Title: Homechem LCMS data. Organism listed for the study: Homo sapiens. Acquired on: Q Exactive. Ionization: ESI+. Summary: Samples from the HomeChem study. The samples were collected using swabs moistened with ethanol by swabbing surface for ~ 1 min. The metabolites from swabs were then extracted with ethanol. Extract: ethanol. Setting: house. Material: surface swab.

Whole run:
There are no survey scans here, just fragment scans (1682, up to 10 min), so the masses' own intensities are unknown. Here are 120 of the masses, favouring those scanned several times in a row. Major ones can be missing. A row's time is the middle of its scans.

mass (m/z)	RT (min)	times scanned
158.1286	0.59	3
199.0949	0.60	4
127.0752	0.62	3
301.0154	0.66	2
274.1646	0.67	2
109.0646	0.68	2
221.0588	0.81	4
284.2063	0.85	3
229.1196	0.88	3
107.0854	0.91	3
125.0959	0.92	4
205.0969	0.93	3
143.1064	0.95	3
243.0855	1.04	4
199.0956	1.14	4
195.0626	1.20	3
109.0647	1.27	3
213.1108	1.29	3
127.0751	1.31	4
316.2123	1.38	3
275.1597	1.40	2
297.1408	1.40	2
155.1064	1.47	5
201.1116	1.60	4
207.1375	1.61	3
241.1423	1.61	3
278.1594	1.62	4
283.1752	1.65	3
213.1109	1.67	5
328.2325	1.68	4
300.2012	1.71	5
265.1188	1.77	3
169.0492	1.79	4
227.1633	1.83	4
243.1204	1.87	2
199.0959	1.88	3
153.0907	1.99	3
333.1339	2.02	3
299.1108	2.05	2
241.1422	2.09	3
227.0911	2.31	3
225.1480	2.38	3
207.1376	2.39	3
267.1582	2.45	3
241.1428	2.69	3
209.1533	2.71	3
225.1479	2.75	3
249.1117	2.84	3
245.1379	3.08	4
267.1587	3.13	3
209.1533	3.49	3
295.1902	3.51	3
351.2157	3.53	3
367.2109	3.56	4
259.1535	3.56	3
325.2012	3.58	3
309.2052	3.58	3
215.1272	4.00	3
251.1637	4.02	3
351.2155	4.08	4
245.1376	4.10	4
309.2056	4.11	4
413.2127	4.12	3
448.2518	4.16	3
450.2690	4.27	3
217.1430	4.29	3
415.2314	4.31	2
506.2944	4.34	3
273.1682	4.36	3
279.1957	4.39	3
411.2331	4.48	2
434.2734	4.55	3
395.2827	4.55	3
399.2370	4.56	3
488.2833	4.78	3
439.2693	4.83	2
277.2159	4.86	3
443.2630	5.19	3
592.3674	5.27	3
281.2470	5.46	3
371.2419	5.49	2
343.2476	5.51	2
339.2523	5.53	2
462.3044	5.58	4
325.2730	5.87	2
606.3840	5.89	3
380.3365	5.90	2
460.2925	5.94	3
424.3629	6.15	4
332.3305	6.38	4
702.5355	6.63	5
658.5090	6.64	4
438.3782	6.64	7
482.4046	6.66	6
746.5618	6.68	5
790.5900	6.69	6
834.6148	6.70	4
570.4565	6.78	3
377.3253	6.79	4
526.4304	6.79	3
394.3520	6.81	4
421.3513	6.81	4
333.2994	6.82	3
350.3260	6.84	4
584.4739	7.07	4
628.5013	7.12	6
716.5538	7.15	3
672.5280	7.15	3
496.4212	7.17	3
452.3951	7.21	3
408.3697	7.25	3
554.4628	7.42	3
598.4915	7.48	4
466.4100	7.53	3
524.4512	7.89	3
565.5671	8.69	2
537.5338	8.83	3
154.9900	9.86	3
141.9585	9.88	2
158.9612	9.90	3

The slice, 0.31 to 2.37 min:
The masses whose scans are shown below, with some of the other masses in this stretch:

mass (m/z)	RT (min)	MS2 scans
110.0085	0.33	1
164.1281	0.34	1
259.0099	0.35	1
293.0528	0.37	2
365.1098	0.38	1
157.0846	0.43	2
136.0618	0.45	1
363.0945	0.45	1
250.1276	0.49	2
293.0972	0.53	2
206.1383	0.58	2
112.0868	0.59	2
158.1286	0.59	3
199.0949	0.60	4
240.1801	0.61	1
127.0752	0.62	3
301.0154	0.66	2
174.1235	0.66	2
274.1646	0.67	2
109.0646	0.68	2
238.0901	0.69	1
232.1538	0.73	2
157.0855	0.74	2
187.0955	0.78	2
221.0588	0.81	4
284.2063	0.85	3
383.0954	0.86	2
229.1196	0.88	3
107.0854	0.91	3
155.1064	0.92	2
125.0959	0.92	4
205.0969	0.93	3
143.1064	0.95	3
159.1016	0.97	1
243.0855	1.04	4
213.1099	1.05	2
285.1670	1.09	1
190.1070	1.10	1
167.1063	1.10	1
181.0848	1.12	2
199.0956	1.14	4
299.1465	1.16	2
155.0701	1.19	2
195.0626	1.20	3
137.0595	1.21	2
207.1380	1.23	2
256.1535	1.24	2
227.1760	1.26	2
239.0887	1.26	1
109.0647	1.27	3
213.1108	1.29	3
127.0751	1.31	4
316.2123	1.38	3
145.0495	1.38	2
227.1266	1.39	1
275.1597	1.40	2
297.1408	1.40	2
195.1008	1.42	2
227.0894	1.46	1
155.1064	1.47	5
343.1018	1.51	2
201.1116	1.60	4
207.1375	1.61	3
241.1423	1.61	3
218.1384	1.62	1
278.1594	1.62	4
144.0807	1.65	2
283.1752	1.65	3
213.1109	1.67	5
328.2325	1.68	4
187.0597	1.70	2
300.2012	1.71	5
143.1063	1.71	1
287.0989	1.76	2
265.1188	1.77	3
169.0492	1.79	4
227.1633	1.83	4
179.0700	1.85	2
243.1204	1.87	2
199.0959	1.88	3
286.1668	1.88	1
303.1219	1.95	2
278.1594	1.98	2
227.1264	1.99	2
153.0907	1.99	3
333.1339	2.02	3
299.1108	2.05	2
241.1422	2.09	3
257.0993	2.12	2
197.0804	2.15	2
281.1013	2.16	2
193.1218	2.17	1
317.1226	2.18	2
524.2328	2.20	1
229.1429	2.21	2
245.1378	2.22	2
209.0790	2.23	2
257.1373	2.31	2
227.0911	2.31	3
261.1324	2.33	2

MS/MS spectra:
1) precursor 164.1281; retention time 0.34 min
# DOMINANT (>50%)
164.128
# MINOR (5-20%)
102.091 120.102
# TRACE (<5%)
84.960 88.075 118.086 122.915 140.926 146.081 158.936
[M]+ of C7H18NO3; best candidate, uncertain: tris(2-hydroxyethyl)-methylazanium, C[N+](CCO)(CCO)CCO. Estimated probability 0.70.
Ranked candidates for C7H18NO3 [M]+: tris(2-hydroxyethyl)-methylazanium, C[N+](CCO)(CCO)CCO (70%) | none of these (30%)
Peak formulas, by exact mass: 88.075 = C4H10NO+ (C3H8O2 lost) | 102.091 = C5H12NO+ (C2H6O2 lost) | 118.086 = C5H12NO2+ (C2H6O lost) | 120.102 = C5H14NO2+ (C2H4O lost) | 164.128 = C7H18NO3+ (precursor)

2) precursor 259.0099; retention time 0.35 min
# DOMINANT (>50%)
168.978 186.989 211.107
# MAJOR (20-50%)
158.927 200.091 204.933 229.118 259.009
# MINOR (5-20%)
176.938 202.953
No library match. Formula: undetermined.

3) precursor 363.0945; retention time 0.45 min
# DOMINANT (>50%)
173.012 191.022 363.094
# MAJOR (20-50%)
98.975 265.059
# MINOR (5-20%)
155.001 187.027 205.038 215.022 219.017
Reads as metal adduct ion. Estimated probability 0.56.

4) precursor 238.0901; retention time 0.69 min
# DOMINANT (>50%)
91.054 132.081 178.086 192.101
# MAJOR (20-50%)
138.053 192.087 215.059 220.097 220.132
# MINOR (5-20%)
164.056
Tentative composition C11H13N2O4+. What was isolated is the M+1 isotope of that ion.

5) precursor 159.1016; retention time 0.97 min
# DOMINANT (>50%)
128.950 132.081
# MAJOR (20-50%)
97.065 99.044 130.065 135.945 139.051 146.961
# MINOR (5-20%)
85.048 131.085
The ion is C8H15O3+. A better scan would help confirm this. Much of the strong signal is not assigned to this ion.

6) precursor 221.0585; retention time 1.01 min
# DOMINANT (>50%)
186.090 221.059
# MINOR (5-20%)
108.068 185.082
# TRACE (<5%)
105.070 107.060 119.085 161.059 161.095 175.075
C10H10ClN4+; most likely C10H9ClN4 as [M+H]+. No structure assigned. A better scan would help confirm this. Estimated probability 0.78.
Peak formulas, by exact mass: 105.070 = C8H9+ (C2HClN4 lost) | 107.060 = C6H7N2+ (C4H3ClN2 lost) | 185.082 = C10H9N4+ (HCl lost) | 186.090 = C10H10N4+• | 221.059 = C10H10ClN4+ (precursor)

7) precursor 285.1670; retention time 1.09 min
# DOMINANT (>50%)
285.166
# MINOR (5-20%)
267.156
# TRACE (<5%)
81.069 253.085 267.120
Tentative composition C13H26NaO5+. Estimated probability 0.68.
Peak formulas, by exact mass: 267.156 = C13H24NaO4+ (H2O lost) | 285.166 = C13H26NaO5+ (precursor)

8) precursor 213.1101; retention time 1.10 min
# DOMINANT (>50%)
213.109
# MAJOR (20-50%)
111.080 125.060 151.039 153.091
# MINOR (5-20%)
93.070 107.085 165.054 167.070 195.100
C9H18NaO4+; most likely C9H18O4 as [M+Na]+. No structure assigned. A better scan would help confirm this. Estimated probability 0.73.
Peak formulas, by exact mass: 93.070 = C7H9+ | 107.085 = C8H11+ | 111.080 = C7H11O+ | 125.060 = C7H9O2+ | 153.091 = C9H13O2+ | 195.100 = C9H16NaO3+ (H2O lost) | 213.109 = C9H18NaO4+ (precursor)

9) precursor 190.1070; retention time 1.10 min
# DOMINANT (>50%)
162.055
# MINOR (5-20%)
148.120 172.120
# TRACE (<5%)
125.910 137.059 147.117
Tentative composition C8H16NO4+. A better scan would help confirm this. Much of the strong signal is not assigned to this ion.

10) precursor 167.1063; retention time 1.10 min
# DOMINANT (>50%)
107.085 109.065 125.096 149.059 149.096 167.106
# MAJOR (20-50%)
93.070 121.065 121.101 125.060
The ion is C10H15O2+. Estimated probability 1.00.
Peak formulas, by exact mass: 93.070 = C7H9+ (C3H6O2 lost) | 107.085 = C8H11+ (C2H4O2 lost) | 109.065 = C7H9O+ (C3H6O lost) | 121.065 = C8H9O+ (C2H6O lost) | 121.101 = C9H13+ (CH2O2 lost) | 125.060 = C7H9O2+ (C3H6 lost) | 125.096 = C8H13O+ (C2H2O lost) | 149.096 = C10H13O+ (H2O lost) | 167.106 = C10H15O2+ (precursor)

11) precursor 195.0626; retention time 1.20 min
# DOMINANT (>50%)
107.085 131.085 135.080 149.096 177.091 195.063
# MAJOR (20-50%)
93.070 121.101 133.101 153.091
Tentative composition C8H12NaO4+.

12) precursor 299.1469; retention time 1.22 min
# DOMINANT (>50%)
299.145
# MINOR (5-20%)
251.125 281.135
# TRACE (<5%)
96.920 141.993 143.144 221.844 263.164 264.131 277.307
C13H24NaO6+; most likely C13H24O6 as [M+Na]+. No structure assigned. A better scan would help confirm this. Estimated probability 0.86.
Peak formulas, by exact mass: 251.125 = C12H20NaO4+ (CH4O2 lost) | 281.135 = C13H22NaO5+ (H2O lost) | 299.145 = C13H24NaO6+ (precursor)

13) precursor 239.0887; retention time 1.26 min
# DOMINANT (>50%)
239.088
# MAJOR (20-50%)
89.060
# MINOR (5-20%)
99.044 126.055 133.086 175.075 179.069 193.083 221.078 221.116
C10H16NaO5+; most likely C10H16O5 as [M+Na]+. No structure assigned. Estimated probability 0.86.
Peak formulas, by exact mass: 89.060 = C4H9O2+ (C6H7NaO3 lost) | 99.044 = C5H7O2+ (C5H9NaO3 lost) | 133.086 = C6H13O3+ (C4H3NaO2 lost) | 193.083 = C9H14NaO3+ (CH2O2 lost) | 221.078 = C10H14NaO4+ (H2O lost) | 239.088 = C10H16NaO5+ (precursor)

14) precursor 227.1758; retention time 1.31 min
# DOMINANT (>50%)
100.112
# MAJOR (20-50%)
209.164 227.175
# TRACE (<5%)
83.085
[M+H]+ of C12H22N2O2; best candidate, uncertain: 1,8-diazacyclotetradecane-2,7-dione, O=C1CCCCC(=O)NCCCCCCN1. Estimated probability 0.65.
Ranked candidates for C12H22N2O2 [M+H]+: 1,8-diazacyclotetradecane-2,7-dione, O=C1CCCCC(=O)NCCCCCCN1 (65%) | none of these (35%)
Peak formulas, by exact mass: 83.085 = C6H11+ (C6H12N2O2 lost) | 100.112 = C6H14N+ (C6H9NO2 lost) | 209.164 = C12H21N2O+ (H2O lost) | 227.175 = C12H23N2O2+ (precursor)

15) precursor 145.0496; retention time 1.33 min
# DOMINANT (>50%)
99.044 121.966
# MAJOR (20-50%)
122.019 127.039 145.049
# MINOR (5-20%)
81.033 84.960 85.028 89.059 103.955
The ion is C6H9O4+.

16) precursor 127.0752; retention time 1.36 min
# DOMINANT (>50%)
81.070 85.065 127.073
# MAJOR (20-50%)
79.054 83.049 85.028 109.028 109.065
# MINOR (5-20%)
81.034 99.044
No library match. Formula: undetermined. Losses from the precursor: H2O to 109.065, C2H2O to 85.065, C3H6 to 85.028, CH2O2 to 81.070. By mass alone: 109.065 C7H9O+, 99.044 C5H7O2+, 85.065 C5H9O+, 85.028 C4H5O2+, 83.049 C5H7O+, 81.070 C6H9+, 81.034 C5H5O+, 79.054 C6H7+.

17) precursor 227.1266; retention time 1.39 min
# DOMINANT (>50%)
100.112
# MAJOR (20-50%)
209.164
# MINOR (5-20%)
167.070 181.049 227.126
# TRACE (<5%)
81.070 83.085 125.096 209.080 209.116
C12H19O4+; most likely C12H18O4 as [M+H]+. No structure assigned. Much of the strong signal is not assigned to this ion.

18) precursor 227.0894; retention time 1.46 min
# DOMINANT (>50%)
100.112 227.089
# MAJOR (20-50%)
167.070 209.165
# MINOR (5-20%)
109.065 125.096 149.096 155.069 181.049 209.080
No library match. Formula: undetermined. Losses from the precursor: H2O to 209.080. By mass alone: 149.096 C10H13O+, 125.096 C8H13O+, 109.065 C7H9O+.

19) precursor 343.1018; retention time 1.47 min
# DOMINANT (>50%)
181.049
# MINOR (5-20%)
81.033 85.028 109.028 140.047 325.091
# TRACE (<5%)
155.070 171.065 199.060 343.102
Tentatively COc1cc(C(=O)OCC2OC(O)C(O)C(O)C2O)cc(OC)c1O or a related isomer (C15H20O10, [M+H-H2O]+). Estimated probability 0.59.
Peak formulas, by exact mass: 81.033 = C5H5O+ | 85.028 = C4H5O2+ | 109.028 = C6H5O2+ | 155.070 = C8H11O3+ (C7H8O6 lost) | 181.049 = C9H9O4+ (C6H10O5 lost) | 325.091 = C15H17O8+ (H2O lost) | 343.102 = C15H19O9+ (precursor)

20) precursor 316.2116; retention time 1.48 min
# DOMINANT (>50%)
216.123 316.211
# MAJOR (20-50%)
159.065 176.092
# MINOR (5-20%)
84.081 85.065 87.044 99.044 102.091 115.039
[M+H]+ of C16H29NO5; best candidate, uncertain: COC(=O)CCC(=O)OCCN1C(C)(C)CC(O)CC1(C)C. Estimated probability 0.66.
Ranked candidates for C16H29NO5 [M+H]+: COC(=O)CCC(=O)OCCN1C(C)(C)CC(O)CC1(C)C (66%) | C=C(CC(=O)OC)OOCCN1C(C)(C)CC(O)CC1(C)C (6%) | COC(=O)CCC(=O)OCCN1C(C)(C)CCC(O)C1(C)C (3%) | none of these (25%)
Peak formulas, by exact mass: 84.081 = C5H10N+ | 85.065 = C5H9O+ | 87.044 = C4H7O2+ | 99.044 = C5H7O2+ | 102.091 = C5H12NO+ | 115.039 = C5H7O3+ | 159.065 = C7H11O4+ (C9H19NO lost) | 176.092 = C7H14NO4+ (C9H16O lost) | 216.123 = C10H18NO4+ (C6H12O lost) | 316.211 = C16H30NO5+ (precursor)

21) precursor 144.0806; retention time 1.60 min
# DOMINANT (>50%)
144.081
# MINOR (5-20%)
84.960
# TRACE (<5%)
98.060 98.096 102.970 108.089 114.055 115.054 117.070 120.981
Tentative composition C10H10N+.

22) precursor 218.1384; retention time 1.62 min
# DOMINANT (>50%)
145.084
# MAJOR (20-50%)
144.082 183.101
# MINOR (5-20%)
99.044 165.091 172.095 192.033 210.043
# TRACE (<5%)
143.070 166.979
Tentative composition C10H20NO4+. Much of the strong signal is not assigned to this ion.

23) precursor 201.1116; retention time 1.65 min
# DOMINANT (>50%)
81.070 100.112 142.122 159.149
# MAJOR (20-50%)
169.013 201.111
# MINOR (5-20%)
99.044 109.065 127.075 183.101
The ion is C10H17O4+. A better scan would help confirm this. Much of the strong signal is not assigned to this ion.

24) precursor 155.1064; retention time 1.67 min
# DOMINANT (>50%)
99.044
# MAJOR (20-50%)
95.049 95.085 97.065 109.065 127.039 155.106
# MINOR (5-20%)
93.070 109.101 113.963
C9H15O2+; most likely C9H14O2 as [M+H]+. No structure assigned. Estimated probability 0.84.
Peak formulas, by exact mass: 93.070 = C7H9+ (C2H6O2 lost) | 95.049 = C6H7O+ (C3H8O lost) | 95.085 = C7H11+ (C2H4O2 lost) | 97.065 = C6H9O+ (C3H6O lost) | 99.044 = C5H7O2+ (C4H8 lost) | 109.065 = C7H9O+ (C2H6O lost) | 109.101 = C8H13+ (CH2O2 lost) | 155.106 = C9H15O2+ (precursor)

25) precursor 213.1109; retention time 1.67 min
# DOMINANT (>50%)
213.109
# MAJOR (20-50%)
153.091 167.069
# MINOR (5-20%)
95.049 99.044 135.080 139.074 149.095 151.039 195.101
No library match. Tentative formulas, best first: C11H17O4+ 0.87. Under C11H17O4+: fragments: 195.101 C11H15O3+, 167.069 C9H11O3+, 153.091 C9H13O2+, 151.039 C8H7O3+, 149.095 C10H13O+, 135.080 C9H11O+, 99.044 C5H7O2+, 95.049 C6H7O+. Losses from the precursor: H2O to 195.101, C2H6O to 167.069, C2H4O2 to 153.091, CH2O2 + H2O to 149.095.

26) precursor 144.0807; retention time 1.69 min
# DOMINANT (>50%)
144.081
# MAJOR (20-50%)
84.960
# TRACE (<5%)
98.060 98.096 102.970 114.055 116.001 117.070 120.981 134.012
Tentative composition C10H10N+.

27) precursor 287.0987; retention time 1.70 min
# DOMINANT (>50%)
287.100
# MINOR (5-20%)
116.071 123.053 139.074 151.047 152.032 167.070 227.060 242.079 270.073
Tentatively Phenylacetylglutamine, NC(=O)CCC(NC(=O)Cc1ccccc1)C(=O)O or a related isomer (C13H16N2O4, [M+Na]+). Estimated probability 0.60.
Ranked candidates for C13H16N2O4 [M+Na]+: Phenylacetylglutamine, NC(=O)CCC(NC(=O)Cc1ccccc1)C(=O)O (39%) | none of these (61%)
Peak formulas, by exact mass: 116.071 = C5H10NO2+ (C8H6NNaO2 lost) | 123.053 = C4H8N2NaO+ (C9H8O3 lost) | 139.074 = C8H11O2+ (C5H5N2NaO2 lost) | 151.047 = C5H8N2NaO2+ (C8H8O2 lost) | 152.032 = C5H7NNaO3+ (C8H9NO lost) | 167.070 = C9H11O3+ (C4H5N2NaO lost) | 242.079 = C12H13NNaO3+ (CH3NO lost) | 270.073 = C13H13NNaO4+ (NH3 lost) | 287.100 = C13H16N2NaO4+ (precursor)

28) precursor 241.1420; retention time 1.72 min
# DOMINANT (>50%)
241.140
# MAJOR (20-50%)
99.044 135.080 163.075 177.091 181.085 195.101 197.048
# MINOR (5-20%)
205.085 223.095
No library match. Tentative formulas, best first: C13H21O4+ 0.71. If right, neutral C13H20O4, [M+H]+. Under C13H21O4+: assigned ions: 195.101 C11H15O3+, 181.085 C10H13O3+, 177.091 C11H13O2+, 163.075 C10H11O2+, 135.080 C9H11O+, 99.044 C5H7O2+. Losses from the precursor: C2H6O to 195.101.

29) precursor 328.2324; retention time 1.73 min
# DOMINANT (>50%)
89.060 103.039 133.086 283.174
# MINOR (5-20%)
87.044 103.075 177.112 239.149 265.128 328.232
[M+NH4]+ of C14H30O7; best candidate, uncertain: CCOCCOCCOCCOCCOCCOCCO. Estimated probability 0.61.
Ranked candidates for C14H30O7 [M+NH4]+: CCOCCOCCOCCOCCOCCOCCO (61%) | none of these (39%)
Peak formulas, by exact mass: 87.044 = C4H7O2+ | 89.060 = C4H9O2+ | 103.039 = C4H7O3+ | 103.075 = C5H11O2+ | 133.086 = C6H13O3+ | 177.112 = C8H17O4+ | 239.149 = C10H23O6+ (C4H11NO lost) | 283.174 = C12H27O7+ (C2H7N lost) | 328.232 = C14H34NO7+ (precursor)

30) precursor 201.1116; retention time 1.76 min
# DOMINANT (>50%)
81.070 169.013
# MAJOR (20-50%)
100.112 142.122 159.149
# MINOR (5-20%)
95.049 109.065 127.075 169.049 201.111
The ion is C10H17O4+. A better scan would help confirm this.

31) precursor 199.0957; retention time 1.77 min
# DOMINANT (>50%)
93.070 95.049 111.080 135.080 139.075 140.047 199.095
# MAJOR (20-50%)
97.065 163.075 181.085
C10H15O4+; most likely C10H14O4 as [M+H]+. No structure assigned. A better scan would help confirm this. Estimated probability 0.77.
Peak formulas, by exact mass: 93.070 = C7H9+ (C3H6O4 lost) | 95.049 = C6H7O+ (C4H8O3 lost) | 97.065 = C6H9O+ (C4H6O3 lost) | 111.080 = C7H11O+ (C3H4O3 lost) | 135.080 = C9H11O+ (CH2O2 + H2O lost) | 139.075 = C8H11O2+ (C2H4O2 lost) | 140.047 = C7H8O3+• | 163.075 = C10H11O2+ (2 H2O lost) | 181.085 = C10H13O3+ (H2O lost) | 199.095 = C10H15O4+ (precursor)

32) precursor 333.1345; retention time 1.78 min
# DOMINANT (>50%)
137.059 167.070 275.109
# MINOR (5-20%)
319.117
Tentative composition C18H21O6+. A better scan would help confirm this. Estimated probability 0.76.
Peak formulas, by exact mass: 137.059 = C8H9O2+ (C10H12O4 lost) | 167.070 = C9H11O3+ (C9H10O3 lost) | 319.117 = C17H19O6+ (CH2 lost)

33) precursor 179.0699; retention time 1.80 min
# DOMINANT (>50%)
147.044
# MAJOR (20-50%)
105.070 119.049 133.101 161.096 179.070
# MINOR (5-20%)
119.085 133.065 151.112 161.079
Tentatively Methyl 4-hydroxycinnamate, COC(=O)C=Cc1ccc(O)cc1 or a related isomer (C10H10O3, [M+H]+). Estimated probability 0.54.
Ranked candidates for C10H10O3 [M+H]+: Methyl 4-hydroxycinnamate, COC(=O)C=Cc1ccc(O)cc1 (34%) | Coniferyl aldehyde, COc1cc(C=CC=O)ccc1O (7%) | none of these (59%)
Peak formulas, by exact mass: 105.070 = C8H9+ (C2H2O3 lost) | 119.049 = C8H7O+ (C2H4O2 lost) | 133.065 = C9H9O+ (CH2O2 lost) | 147.044 = C9H7O2+ (CH4O lost) | 179.070 = C10H11O3+ (precursor)

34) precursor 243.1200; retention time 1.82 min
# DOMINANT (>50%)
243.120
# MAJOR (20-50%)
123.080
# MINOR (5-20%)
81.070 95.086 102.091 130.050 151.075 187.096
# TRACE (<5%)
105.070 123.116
[M+Na]+ of C11H16N4O; best candidate, uncertain: Lidamidine, CNC(=N)NC(=O)Nc1c(C)cccc1C. A better scan would help confirm this. Estimated probability 0.52.
Ranked candidates for C11H16N4O [M+Na]+: Lidamidine, CNC(=N)NC(=O)Nc1c(C)cccc1C (52%) | none of these (48%)
Peak formulas, by exact mass: 81.070 = C6H9+ (C5H7N4NaO lost) | 95.086 = C7H11+ (C4H5N4NaO lost) | 102.091 = C5H12NO+ (C6H4N3Na lost) | 105.070 = C8H9+ (C3H7N4NaO lost) | 123.080 = C8H11O+ (C3H5N4Na lost) | 123.116 = C9H15+ (C2HN4NaO lost) | 130.050 = C6H7N2Na+• | 187.096 = C8H12N4Na+ (C3H4O lost) | 243.120 = C11H16N4NaO+ (precursor)

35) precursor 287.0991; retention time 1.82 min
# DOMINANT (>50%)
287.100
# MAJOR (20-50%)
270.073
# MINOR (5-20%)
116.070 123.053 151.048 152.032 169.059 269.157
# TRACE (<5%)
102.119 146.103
Tentatively Phenylacetylglutamine, NC(=O)CCC(NC(=O)Cc1ccccc1)C(=O)O or a related isomer (C13H16N2O4, [M+Na]+). Estimated probability 0.60.
Ranked candidates for C13H16N2O4 [M+Na]+: Phenylacetylglutamine, NC(=O)CCC(NC(=O)Cc1ccccc1)C(=O)O (39%) | none of these (61%)
Peak formulas, by exact mass: 116.070 = C5H10NO2+ (C8H6NNaO2 lost) | 123.053 = C4H8N2NaO+ (C9H8O3 lost) | 151.048 = C5H8N2NaO2+ (C8H8O2 lost) | 152.032 = C5H7NNaO3+ (C8H9NO lost) | 270.073 = C13H13NNaO4+ (NH3 lost) | 287.100 = C13H16N2NaO4+ (precursor)

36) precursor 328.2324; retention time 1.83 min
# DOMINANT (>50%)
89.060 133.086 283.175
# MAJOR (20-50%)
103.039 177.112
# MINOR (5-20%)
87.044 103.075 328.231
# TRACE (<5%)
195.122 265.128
[M+NH4]+ of C14H30O7; best candidate, uncertain: CCOCCOCCOCCOCCOCCOCCO. Estimated probability 0.61. Class: Organooxygen compounds.
Ranked candidates for C14H30O7 [M+NH4]+: CCOCCOCCOCCOCCOCCOCCO (61%) | none of these (39%)
Peak formulas, by exact mass: 87.044 = C4H7O2+ | 89.060 = C4H9O2+ | 103.039 = C4H7O3+ | 103.075 = C5H11O2+ | 133.086 = C6H13O3+ | 177.112 = C8H17O4+ | 195.122 = C8H19O5+ (C6H15NO2 lost) | 283.175 = C12H27O7+ (C2H7N lost) | 328.231 = C14H34NO7+ (precursor)

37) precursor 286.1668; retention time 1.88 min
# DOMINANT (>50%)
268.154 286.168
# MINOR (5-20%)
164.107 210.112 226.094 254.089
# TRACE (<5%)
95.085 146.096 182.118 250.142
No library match. Formula: undetermined. By mass alone: 164.107 C10H14NO+, 95.085 C7H11+.

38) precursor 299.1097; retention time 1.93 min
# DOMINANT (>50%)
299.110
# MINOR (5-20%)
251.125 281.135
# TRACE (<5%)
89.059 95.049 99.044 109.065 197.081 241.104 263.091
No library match. Formula: undetermined. By mass alone: 109.065 C7H9O+, 99.044 C5H7O2+, 95.049 C6H7O+, 89.059 C4H9O2+.

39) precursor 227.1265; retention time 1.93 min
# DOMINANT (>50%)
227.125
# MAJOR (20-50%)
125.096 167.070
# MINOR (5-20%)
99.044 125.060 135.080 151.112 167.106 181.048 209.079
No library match. Formula: undetermined. Losses from the precursor: C2H4O2 to 167.106. By mass alone: 151.112 C10H15O+, 135.080 C9H11O+, 125.096 C8H13O+, 125.060 C7H9O2+, 99.044 C5H7O2+.

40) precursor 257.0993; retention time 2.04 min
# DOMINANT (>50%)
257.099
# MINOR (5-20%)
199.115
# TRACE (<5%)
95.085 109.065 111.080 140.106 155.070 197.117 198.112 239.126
Tentative composition C10H18NaO6+. Another ion of the same compound would help confirm this.

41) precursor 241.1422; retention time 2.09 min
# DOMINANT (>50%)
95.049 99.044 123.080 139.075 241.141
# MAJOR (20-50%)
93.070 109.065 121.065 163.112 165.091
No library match. Tentative formulas, best first: C13H21O4+ 0.85. If right, neutral C13H20O4, [M+H]+. Under C13H21O4+: fragment formulas: 165.091 C10H13O2+, 163.112 C11H15O+, 139.075 C8H11O2+, 123.080 C8H11O+, 121.065 C8H9O+, 109.065 C7H9O+, 99.044 C5H7O2+, 95.049 C6H7O+, 93.070 C7H9+.

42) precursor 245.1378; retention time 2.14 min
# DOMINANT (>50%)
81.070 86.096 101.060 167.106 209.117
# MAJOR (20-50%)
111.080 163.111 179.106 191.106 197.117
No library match. Formula: undetermined. Losses from the precursor: 2 H2O to 209.117, 3 H2O to 191.106. By mass alone: 111.080 C7H11O+, 101.060 C5H9O2+, 86.096 C5H12N+, 81.070 C6H9+. Possible markers: 86.096 (leucine or isoleucine immonium).

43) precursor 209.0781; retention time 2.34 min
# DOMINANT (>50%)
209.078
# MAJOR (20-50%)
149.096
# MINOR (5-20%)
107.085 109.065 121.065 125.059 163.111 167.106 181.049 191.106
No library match. Formula: undetermined. By mass alone: 125.059 C7H9O2+, 109.065 C7H9O+, 107.085 C8H11+.

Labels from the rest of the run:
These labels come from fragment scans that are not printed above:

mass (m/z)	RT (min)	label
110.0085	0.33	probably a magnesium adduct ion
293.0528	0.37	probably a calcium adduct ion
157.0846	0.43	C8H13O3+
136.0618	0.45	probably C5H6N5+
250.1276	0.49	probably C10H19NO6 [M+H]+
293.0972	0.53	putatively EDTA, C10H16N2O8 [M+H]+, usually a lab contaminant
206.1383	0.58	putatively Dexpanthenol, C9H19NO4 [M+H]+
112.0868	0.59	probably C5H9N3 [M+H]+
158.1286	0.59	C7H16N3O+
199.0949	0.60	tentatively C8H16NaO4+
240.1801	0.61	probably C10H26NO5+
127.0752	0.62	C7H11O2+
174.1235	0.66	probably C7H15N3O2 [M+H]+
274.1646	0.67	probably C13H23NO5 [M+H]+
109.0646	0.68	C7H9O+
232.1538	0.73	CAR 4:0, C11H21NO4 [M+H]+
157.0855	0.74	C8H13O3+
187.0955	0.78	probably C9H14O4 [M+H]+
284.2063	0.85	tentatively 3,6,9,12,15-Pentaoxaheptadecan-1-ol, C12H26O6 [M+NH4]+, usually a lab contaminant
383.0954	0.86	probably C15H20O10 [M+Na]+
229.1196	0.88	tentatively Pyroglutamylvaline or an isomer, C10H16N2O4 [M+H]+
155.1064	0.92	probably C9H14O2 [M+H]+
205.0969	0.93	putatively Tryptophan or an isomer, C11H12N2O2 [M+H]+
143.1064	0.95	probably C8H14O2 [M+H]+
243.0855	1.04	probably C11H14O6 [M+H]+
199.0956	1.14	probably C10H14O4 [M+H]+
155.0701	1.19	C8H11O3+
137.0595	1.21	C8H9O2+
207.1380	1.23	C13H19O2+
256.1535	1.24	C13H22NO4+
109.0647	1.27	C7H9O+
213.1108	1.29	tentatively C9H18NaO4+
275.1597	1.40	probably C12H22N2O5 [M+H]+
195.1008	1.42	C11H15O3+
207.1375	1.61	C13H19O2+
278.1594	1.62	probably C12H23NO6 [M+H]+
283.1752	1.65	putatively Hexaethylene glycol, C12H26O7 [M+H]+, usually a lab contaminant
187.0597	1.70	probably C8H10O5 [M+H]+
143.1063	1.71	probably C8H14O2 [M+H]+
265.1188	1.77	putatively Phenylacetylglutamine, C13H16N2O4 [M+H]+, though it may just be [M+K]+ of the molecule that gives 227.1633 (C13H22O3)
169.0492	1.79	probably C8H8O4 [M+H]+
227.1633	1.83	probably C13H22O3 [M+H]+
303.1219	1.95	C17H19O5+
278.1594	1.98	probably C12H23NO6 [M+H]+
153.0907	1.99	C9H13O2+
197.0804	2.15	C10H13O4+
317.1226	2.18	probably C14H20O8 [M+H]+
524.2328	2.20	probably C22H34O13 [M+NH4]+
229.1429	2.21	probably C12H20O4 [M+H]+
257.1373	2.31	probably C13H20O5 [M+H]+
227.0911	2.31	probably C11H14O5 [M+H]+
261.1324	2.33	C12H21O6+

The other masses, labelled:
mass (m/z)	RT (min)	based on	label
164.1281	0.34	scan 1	tentatively tris(2-hydroxyethyl)-methylazanium, C7H18NO3 [M]+, usually a lab contaminant
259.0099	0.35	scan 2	unassigned
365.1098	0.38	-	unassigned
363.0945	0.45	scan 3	probably a metal adduct ion
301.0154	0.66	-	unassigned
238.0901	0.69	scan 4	perhaps an isotope peak of C11H13N2O4+
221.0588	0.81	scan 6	probably C10H9ClN4 [M+H]+
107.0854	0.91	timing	probably [M+H-2H2O]+ of the molecule that gives 143.1064 (C8H14O2)
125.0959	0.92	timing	probably [M+H-H2O]+ of the molecule that gives 143.1064 (C8H14O2)
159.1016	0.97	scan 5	probably C8H15O3+ (the spectrum may be mixed)
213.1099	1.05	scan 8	probably C9H18O4 [M+Na]+
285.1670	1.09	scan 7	tentatively C13H26NaO5+
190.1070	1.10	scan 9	tentatively C8H16NO4+ (the spectrum may be mixed)
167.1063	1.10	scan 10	C10H15O2+
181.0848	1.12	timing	probably [M+H-H2O]+ of the molecule that gives 199.0956 (C10H14O4)
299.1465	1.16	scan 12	probably C13H24O6 [M+Na]+
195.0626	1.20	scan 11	tentatively C8H12NaO4+
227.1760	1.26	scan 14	tentatively 1,8-diazacyclotetradecane-2,7-dione, C12H22N2O2 [M+H]+, usually a lab contaminant
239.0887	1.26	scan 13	probably C10H16O5 [M+Na]+
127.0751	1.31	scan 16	unassigned
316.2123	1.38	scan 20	tentatively COC(=O)CCC(=O)OCCN1C(C)(C)CC(O)CC1(C)C, C16H29NO5 [M+H]+, usually a lab contaminant
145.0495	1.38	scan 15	probably C6H9O4+
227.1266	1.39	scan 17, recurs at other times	probably C12H18O4 [M+H]+ (the spectrum may be mixed) (perhaps background, or a peak's tail)
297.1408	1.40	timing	probably [M+Na]+ of the molecule that gives 275.1597 (C12H22N2O5)
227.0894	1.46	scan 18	unassigned
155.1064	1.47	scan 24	probably C9H14O2 [M+H]+
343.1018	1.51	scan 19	tentatively COc1cc(C(=O)OCC2OC(O)C(O)C(O)C2O)cc(OC)c1O or an isomer, C15H20O10 [M+H-H2O]+
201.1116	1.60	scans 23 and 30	probably C10H17O4+ (the spectrum may be mixed)
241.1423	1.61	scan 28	unassigned
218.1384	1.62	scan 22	tentatively C10H20NO4+ (the spectrum may be mixed)
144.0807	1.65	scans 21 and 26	tentatively C10H10N+
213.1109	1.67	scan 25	unassigned
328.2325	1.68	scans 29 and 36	tentatively CCOCCOCCOCCOCCOCCOCCO, C14H30O7 [M+NH4]+, usually a lab contaminant
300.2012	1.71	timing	probably [M+NH4]+ of the molecule that gives 283.1752 (putatively Hexaethylene glycol), usually a lab contaminant
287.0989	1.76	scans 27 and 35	tentatively Phenylacetylglutamine or an isomer, C13H16N2O4 [M+Na]+
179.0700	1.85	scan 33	tentatively Methyl 4-hydroxycinnamate or an isomer, C10H10O3 [M+H]+
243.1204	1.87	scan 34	tentatively Lidamidine, C11H16N4O [M+Na]+
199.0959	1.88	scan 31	probably C10H14O4 [M+H]+
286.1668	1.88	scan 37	unassigned
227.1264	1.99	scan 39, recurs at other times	unassigned (perhaps background, or a peak's tail)
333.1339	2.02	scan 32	tentatively C18H21O6+
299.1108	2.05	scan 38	unassigned
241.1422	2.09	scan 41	unassigned
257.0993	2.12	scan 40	tentatively C10H18NaO6+
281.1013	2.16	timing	probably [M+H-2H2O]+ of the molecule that gives 317.1226 (C14H20O8)
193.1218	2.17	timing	probably [M+H-2H2O]+ of the molecule that gives 229.1429 (C12H20O4)
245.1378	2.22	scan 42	unassigned
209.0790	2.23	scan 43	unassigned

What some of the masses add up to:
- At 0.95 min, 3 masses probably come from one molecule, C8H14O2: 143.1064 [M+H]+, 125.0959 [M+H-H2O]+ and 107.0854 [M+H-2H2O]+.
- At 1.14 min, 2 masses probably come from one molecule, C10H14O4: 199.0956 [M+H]+ and 181.0848 [M+H-H2O]+.
- At 1.40 min, 2 masses probably come from one molecule, C12H22N2O5: 275.1597 [M+H]+ and 297.1408 [M+Na]+.
- At 1.65 min, 2 masses probably come from one molecule, putatively Hexaethylene glycol (C12H26O7), usually a lab contaminant: 283.1752 [M+H]+ and 300.2012 [M+NH4]+.
- At 2.18 min, 2 masses probably come from one molecule, C14H20O8: 317.1226 [M+H]+ and 281.1013 [M+H-2H2O]+.
- At 2.21 min, 2 masses probably come from one molecule, C12H20O4: 229.1429 [M+H]+ and 193.1218 [M+H-2H2O]+.